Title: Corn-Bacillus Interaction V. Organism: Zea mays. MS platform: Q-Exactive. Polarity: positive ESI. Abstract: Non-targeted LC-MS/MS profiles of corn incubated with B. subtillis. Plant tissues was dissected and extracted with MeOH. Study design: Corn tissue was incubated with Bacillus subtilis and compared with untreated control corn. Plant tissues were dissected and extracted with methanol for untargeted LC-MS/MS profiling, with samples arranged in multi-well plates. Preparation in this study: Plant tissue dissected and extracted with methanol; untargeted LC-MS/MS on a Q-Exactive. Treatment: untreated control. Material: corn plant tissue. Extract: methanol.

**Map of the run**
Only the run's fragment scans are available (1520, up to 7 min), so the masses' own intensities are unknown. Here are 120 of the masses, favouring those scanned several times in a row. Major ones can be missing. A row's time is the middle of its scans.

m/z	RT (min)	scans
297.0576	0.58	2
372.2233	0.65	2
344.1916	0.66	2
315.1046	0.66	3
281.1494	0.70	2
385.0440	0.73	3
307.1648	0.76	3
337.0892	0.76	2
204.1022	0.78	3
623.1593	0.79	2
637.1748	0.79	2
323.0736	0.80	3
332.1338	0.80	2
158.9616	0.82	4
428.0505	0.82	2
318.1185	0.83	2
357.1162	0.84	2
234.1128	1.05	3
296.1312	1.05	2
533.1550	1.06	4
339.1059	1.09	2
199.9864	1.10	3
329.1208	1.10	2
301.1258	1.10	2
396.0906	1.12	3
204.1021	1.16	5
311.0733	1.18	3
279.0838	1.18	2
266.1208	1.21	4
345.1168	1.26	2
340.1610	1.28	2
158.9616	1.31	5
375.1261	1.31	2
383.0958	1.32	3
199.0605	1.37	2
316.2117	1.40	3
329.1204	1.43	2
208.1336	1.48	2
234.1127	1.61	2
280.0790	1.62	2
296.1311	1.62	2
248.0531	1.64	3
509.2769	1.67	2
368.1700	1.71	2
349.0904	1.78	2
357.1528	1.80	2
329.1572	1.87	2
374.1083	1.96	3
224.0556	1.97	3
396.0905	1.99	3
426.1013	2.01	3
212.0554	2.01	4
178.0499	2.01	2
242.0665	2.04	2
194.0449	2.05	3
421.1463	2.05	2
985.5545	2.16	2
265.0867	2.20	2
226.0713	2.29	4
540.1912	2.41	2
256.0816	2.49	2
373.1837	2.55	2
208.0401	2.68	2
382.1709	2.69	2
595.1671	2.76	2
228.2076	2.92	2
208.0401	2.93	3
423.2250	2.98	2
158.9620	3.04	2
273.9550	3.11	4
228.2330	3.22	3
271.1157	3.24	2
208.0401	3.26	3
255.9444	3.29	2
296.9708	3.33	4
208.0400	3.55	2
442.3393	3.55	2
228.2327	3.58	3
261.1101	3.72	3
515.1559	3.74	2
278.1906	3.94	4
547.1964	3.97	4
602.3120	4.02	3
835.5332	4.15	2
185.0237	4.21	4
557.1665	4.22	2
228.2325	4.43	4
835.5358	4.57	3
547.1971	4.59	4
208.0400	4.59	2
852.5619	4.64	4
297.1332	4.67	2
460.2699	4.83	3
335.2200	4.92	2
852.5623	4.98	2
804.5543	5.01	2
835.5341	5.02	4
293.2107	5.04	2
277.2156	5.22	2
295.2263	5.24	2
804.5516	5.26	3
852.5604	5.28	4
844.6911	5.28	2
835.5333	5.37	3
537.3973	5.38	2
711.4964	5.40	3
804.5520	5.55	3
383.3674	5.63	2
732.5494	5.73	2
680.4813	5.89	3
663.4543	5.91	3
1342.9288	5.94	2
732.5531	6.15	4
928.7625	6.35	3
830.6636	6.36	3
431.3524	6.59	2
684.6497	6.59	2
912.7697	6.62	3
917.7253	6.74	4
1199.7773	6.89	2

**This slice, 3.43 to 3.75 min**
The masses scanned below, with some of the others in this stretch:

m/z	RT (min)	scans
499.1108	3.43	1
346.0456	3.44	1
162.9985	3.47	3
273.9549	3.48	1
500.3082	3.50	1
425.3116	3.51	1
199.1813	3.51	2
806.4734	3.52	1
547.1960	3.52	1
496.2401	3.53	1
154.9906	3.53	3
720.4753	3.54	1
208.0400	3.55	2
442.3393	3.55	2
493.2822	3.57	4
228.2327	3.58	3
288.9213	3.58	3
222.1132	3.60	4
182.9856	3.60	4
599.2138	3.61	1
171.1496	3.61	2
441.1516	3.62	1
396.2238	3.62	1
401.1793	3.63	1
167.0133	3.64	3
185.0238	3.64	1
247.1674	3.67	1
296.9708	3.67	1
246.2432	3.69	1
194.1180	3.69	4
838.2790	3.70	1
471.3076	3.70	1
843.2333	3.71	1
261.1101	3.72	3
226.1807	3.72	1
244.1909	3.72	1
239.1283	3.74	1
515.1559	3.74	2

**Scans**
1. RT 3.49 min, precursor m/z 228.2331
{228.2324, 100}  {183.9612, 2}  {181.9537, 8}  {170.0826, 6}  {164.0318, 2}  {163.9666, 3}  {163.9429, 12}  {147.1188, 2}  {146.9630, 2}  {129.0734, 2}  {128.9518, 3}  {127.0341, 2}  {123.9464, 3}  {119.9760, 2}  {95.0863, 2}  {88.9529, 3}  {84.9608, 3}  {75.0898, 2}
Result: Likely inorganic or metal-containing ion. (p = 0.80)

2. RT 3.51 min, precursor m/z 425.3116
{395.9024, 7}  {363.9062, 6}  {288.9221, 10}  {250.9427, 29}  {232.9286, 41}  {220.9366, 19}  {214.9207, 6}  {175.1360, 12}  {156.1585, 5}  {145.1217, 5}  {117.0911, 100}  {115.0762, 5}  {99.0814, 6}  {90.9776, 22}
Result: [M+H]+ of C21H44O8, probably PPG (7), CC(O)COC(C)COC(C)COC(C)COC(C)COC(C)COC(C)CO. Some main peaks are unassigned, so the spectrum may be mixed.

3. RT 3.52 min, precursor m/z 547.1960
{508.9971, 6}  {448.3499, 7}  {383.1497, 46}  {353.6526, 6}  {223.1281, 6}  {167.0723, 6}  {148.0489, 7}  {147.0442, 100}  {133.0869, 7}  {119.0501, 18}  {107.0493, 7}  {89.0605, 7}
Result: Tentative composition C31H31O9+. (p = 0.77).
Assigned peaks:
383.1497 C22H23O6+ (C9H8O3 lost)
147.0442 C9H7O2+
119.0501 C8H7O+
107.0493 C7H7O+

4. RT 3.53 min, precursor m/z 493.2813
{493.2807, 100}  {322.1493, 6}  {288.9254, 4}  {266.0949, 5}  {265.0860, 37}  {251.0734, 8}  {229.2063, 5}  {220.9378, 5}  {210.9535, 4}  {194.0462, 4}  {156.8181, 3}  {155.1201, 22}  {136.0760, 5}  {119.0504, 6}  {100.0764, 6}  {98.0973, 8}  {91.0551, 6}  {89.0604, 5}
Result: [M+H]+ of C28H36N4O4; a weak lead is O=C1C2c3cc(ccc3OC2c2ccc(O)cc2)C2CC(O)=NCCCN1CCCCNCCCN2 or something close to it. (p = 0.51). Class: 2-arylbenzofuran flavonoids. This scan alone may not settle the call.
Assigned peaks:
493.2807 C28H37N4O4+ precursor
266.0949 C17H14O3+•
265.0860 C17H13O3+
136.0760 C8H10NO+
100.0764 C5H10NO+
98.0973 C6H12N+
91.0551 C7H7+
Structure candidates for C28H36N4O4 [M+H]+, most likely first:
O=C1C2c3cc(ccc3OC2c2ccc(O)cc2)C2CC(O)=NCCCN1CCCCNCCCN2 30%
O=C1CC2NCCCCNCCCN(CCCN1)C(=O)C1c3cc2ccc3OC1c1ccc(O)cc1 7%
O=C1CC2NCCCNCCCCN(CCCN1)C(=O)C=Cc1ccc(O)c(c1)Oc1ccc2cc1 6%
O=C1CC2NCCCNCCCCN(CCCN1)C(=O)C1c3c(cccc32)OC1c1ccc(O)cc1 5%
none of these 52%

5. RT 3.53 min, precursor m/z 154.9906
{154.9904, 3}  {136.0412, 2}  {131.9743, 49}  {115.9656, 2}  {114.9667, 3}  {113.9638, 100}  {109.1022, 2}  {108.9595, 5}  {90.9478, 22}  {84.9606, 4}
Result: Likely inorganic or metal-containing ion. (p = 0.80)

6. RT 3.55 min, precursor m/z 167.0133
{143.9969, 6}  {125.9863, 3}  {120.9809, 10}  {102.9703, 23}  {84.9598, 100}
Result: Likely inorganic or metal-containing ion. (p = 0.80)

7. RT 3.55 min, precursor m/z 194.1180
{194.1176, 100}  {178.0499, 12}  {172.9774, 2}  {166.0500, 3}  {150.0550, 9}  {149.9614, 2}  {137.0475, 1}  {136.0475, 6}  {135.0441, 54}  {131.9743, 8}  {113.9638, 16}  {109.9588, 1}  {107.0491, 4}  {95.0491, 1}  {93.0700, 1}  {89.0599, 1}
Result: Ion C11H16NO2+, likely [M+H]+ of C11H15NO2; structure open. (p = 0.74).
Assigned peaks:
194.1176 C11H16NO2+ precursor
150.0550 C8H8NO2+ (C3H8 lost)
135.0441 C8H7O2+ (C3H9N lost)
107.0491 C7H7O+ (C4H9NO lost)

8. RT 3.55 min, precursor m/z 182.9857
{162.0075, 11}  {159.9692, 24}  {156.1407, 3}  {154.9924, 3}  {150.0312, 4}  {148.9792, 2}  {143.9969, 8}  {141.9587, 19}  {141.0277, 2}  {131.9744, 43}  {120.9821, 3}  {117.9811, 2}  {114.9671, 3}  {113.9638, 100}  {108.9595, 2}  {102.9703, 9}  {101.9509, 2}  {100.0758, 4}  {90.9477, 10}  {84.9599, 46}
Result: Likely inorganic or metal-containing ion. (p = 0.80)

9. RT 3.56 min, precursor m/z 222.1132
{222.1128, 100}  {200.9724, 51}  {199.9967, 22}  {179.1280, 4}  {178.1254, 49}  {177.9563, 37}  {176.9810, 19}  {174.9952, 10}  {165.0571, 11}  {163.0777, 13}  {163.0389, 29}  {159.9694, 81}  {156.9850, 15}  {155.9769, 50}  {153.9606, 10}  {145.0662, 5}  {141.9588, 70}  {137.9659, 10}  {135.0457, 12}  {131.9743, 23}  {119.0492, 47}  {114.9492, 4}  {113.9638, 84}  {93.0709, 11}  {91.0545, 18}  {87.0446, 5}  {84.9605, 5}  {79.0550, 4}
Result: Tentative composition C12H16NO3+. This scan alone may not settle the call. Some main peaks are unassigned, so the spectrum may be mixed.

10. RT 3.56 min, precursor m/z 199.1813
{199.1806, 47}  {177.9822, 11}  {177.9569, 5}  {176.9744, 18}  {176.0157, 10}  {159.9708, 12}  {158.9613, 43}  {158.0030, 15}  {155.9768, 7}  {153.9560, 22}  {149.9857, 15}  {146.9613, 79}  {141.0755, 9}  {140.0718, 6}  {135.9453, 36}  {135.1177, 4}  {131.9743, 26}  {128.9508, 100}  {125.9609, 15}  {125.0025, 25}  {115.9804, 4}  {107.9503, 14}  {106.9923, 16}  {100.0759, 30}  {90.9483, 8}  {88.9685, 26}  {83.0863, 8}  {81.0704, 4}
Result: Tentative composition C11H23N2O+. The call may need more than this one scan. Some main peaks are unassigned, so the spectrum may be mixed.

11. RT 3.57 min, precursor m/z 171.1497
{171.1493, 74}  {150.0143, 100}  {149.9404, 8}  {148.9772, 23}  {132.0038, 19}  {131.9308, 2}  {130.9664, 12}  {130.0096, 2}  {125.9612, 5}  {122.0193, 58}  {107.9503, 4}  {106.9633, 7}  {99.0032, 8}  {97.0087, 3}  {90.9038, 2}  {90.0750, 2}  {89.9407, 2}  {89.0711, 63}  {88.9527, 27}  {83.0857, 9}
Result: Tentative composition C9H19N2O+. The call may need more than this one scan. Some main peaks are unassigned, so the spectrum may be mixed.

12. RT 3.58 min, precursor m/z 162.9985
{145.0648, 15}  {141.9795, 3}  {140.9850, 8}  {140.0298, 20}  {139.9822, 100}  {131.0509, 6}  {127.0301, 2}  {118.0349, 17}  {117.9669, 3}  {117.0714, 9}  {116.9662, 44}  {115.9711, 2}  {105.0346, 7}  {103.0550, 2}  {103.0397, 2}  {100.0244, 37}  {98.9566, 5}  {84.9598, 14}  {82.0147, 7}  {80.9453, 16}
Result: Likely inorganic or metal-containing ion. This scan alone may not settle the call. (p = 0.74)

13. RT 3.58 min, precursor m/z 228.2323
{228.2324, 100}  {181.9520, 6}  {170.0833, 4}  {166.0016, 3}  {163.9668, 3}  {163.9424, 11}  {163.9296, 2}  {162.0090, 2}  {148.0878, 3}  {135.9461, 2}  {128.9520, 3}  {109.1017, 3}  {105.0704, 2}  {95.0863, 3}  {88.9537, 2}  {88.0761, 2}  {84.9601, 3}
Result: Tentative composition C14H30NO+. This scan alone may not settle the call.

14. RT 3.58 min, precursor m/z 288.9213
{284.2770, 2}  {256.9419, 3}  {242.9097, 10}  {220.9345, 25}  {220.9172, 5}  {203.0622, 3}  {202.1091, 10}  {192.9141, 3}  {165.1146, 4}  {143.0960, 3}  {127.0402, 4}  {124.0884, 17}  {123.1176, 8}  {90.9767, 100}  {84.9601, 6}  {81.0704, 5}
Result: Likely inorganic or metal-containing ion. (p = 0.80)

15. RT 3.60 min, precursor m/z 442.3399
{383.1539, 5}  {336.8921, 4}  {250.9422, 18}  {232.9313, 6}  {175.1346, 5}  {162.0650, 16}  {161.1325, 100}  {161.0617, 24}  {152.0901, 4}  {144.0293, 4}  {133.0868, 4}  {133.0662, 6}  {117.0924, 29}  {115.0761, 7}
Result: Appears at about the same time as scan 2, and the two masses fit one molecule, C21H44O8, as [M+H]+ there and [M+NH4]+ here. That would make the ion C21H48NO8+.
Assigned peaks:
161.1325 C12H17+
133.0868 C6H13O3+
115.0761 C6H11O2+
Structure candidates for C21H44O8 [M+NH4]+, most likely first:
PPG (7), CC(O)COC(C)COC(C)COC(C)COC(C)COC(C)COC(C)CO 34%
none of these 66%

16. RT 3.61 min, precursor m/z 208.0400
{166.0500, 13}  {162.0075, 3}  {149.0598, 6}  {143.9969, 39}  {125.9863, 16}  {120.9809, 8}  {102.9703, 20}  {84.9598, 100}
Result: Likely calcium adduct ion: CaC7H10N3O2+. (p = 0.80)

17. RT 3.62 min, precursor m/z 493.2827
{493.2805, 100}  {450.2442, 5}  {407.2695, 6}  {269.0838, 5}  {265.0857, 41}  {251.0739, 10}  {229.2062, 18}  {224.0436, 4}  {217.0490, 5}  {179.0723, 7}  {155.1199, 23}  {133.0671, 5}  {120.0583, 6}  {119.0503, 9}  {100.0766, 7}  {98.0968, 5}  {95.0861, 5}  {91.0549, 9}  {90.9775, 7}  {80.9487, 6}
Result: Ion C28H37N4O4+, likely [M+H]+ of C28H36N4O4; structure open. This scan alone may not settle the call. (p = 0.74).
Assigned peaks:
493.2805 C28H37N4O4+ precursor
407.2695 C26H35N2O2+ (C2H2N2O2 lost)
269.0838 C19H11NO+•
265.0857 C17H13O3+
217.0490 C12H9O4+
179.0723 C13H9N+•
100.0766 C5H10NO+
98.0968 C6H12N+
95.0861 C7H11+
91.0549 C7H7+
Structure candidates for C28H36N4O4 [M+H]+, most likely first:
O=C1C2c3cc(ccc3OC2c2ccc(O)cc2)C2CC(O)=NCCCN1CCCCNCCCN2 25%
O=C1CC2NCCCNCCCCN(CCCN1)C(=O)C=Cc1ccc(O)c(c1)Oc1ccc2cc1 9%
O=C1CC2NCCCNCCCCN(CCCN1)C(=O)C1c3c(cccc32)OC1c1ccc(O)cc1 8%
O=C1CC2NCCCCNCCCN(CCCN1)C(=O)C1c3cc2ccc3OC1c1ccc(O)cc1 4%
none of these 54%

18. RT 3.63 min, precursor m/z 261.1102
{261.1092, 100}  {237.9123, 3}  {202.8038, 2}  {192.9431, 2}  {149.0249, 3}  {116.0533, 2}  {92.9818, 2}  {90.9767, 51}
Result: Likely inorganic or metal-containing ion. (p = 0.80)

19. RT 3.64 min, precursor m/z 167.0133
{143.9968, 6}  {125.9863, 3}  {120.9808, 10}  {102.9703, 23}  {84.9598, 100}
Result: Likely inorganic or metal-containing ion. (p = 0.80)

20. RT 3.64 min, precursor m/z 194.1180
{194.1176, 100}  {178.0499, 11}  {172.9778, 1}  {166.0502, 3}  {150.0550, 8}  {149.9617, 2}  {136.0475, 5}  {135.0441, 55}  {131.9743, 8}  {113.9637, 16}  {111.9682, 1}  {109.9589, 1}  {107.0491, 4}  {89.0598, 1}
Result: Ion C11H16NO2+, likely [M+H]+ of C11H15NO2; structure open. (p = 0.74).
Assigned peaks:
194.1176 C11H16NO2+ precursor
150.0550 C8H8NO2+ (C3H8 lost)
135.0441 C8H7O2+ (C3H9N lost)
107.0491 C7H7O+ (C4H9NO lost)

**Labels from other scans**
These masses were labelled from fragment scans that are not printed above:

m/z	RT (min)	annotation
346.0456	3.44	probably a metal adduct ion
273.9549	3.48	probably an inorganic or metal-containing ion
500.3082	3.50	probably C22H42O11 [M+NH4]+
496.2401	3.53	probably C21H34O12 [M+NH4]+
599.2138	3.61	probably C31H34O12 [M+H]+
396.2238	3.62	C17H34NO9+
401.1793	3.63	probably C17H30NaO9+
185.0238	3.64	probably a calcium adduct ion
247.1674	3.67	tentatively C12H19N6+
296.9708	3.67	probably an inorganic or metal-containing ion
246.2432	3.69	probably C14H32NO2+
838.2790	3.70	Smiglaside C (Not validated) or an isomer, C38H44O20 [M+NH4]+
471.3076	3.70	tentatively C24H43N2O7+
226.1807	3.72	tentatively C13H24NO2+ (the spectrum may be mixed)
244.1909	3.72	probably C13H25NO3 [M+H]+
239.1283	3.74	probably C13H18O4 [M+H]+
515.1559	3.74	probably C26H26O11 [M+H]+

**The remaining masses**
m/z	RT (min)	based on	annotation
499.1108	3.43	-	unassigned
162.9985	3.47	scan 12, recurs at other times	probably an inorganic or metal-containing ion (perhaps background, or a peak's tail)
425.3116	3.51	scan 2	likely PPG (7), C21H44O8 [M+H]+ (the spectrum may be mixed), usually a lab contaminant
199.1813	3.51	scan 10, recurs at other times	tentatively C11H23N2O+ (the spectrum may be mixed) (perhaps background, or a peak's tail)
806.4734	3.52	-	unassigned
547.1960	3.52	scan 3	tentatively C31H31O9+
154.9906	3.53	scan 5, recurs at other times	probably an inorganic or metal-containing ion (perhaps background, or a peak's tail)
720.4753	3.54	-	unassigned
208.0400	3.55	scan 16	probably a calcium adduct ion
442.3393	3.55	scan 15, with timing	probably [M+NH4]+ of the molecule that gives 425.3116 (likely PPG (7)), usually a lab contaminant
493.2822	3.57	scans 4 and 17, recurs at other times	tentatively O=C1C2c3cc(ccc3OC2c2ccc(O)cc2)C2CC(O)=NCCCN1CCCCNCCCN2 or an isomer, C28H36N4O4 [M+H]+ (perhaps background, or a peak's tail)
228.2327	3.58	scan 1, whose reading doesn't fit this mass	unassigned
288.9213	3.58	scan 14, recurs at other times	probably an inorganic or metal-containing ion (perhaps background, or a peak's tail)
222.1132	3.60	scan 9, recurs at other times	tentatively C12H16NO3+ (the spectrum may be mixed) (perhaps background, or a peak's tail)
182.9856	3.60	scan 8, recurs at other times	probably an inorganic or metal-containing ion (perhaps background, or a peak's tail)
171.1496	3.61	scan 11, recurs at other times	tentatively C9H19N2O+ (the spectrum may be mixed) (perhaps background, or a peak's tail)
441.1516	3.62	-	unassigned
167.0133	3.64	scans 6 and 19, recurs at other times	probably an inorganic or metal-containing ion (perhaps background, or a peak's tail)
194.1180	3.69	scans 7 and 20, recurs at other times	probably C11H15NO2 [M+H]+ (perhaps background, or a peak's tail)
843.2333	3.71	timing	probably [M+Na]+ of the molecule that gives 838.2790 (Smiglaside C (Not validated) or an isomer)
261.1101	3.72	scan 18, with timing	probably [M+Na]+ of the molecule that gives 239.1283 (C13H18O4)

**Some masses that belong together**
- At 3.51 min, 2 masses probably come from one molecule, likely PPG (7) (C21H44O8), usually a lab contaminant: 425.3116 [M+H]+ and 442.3393 [M+NH4]+.
- At 3.70 min, 2 masses probably come from one molecule, Smiglaside C (Not validated) or an isomer (C38H44O20): 838.2790 [M+NH4]+ and 843.2333 [M+Na]+.
- At 3.74 min, 2 masses probably come from one molecule, C13H18O4: 239.1283 [M+H]+ and 261.1101 [M+Na]+.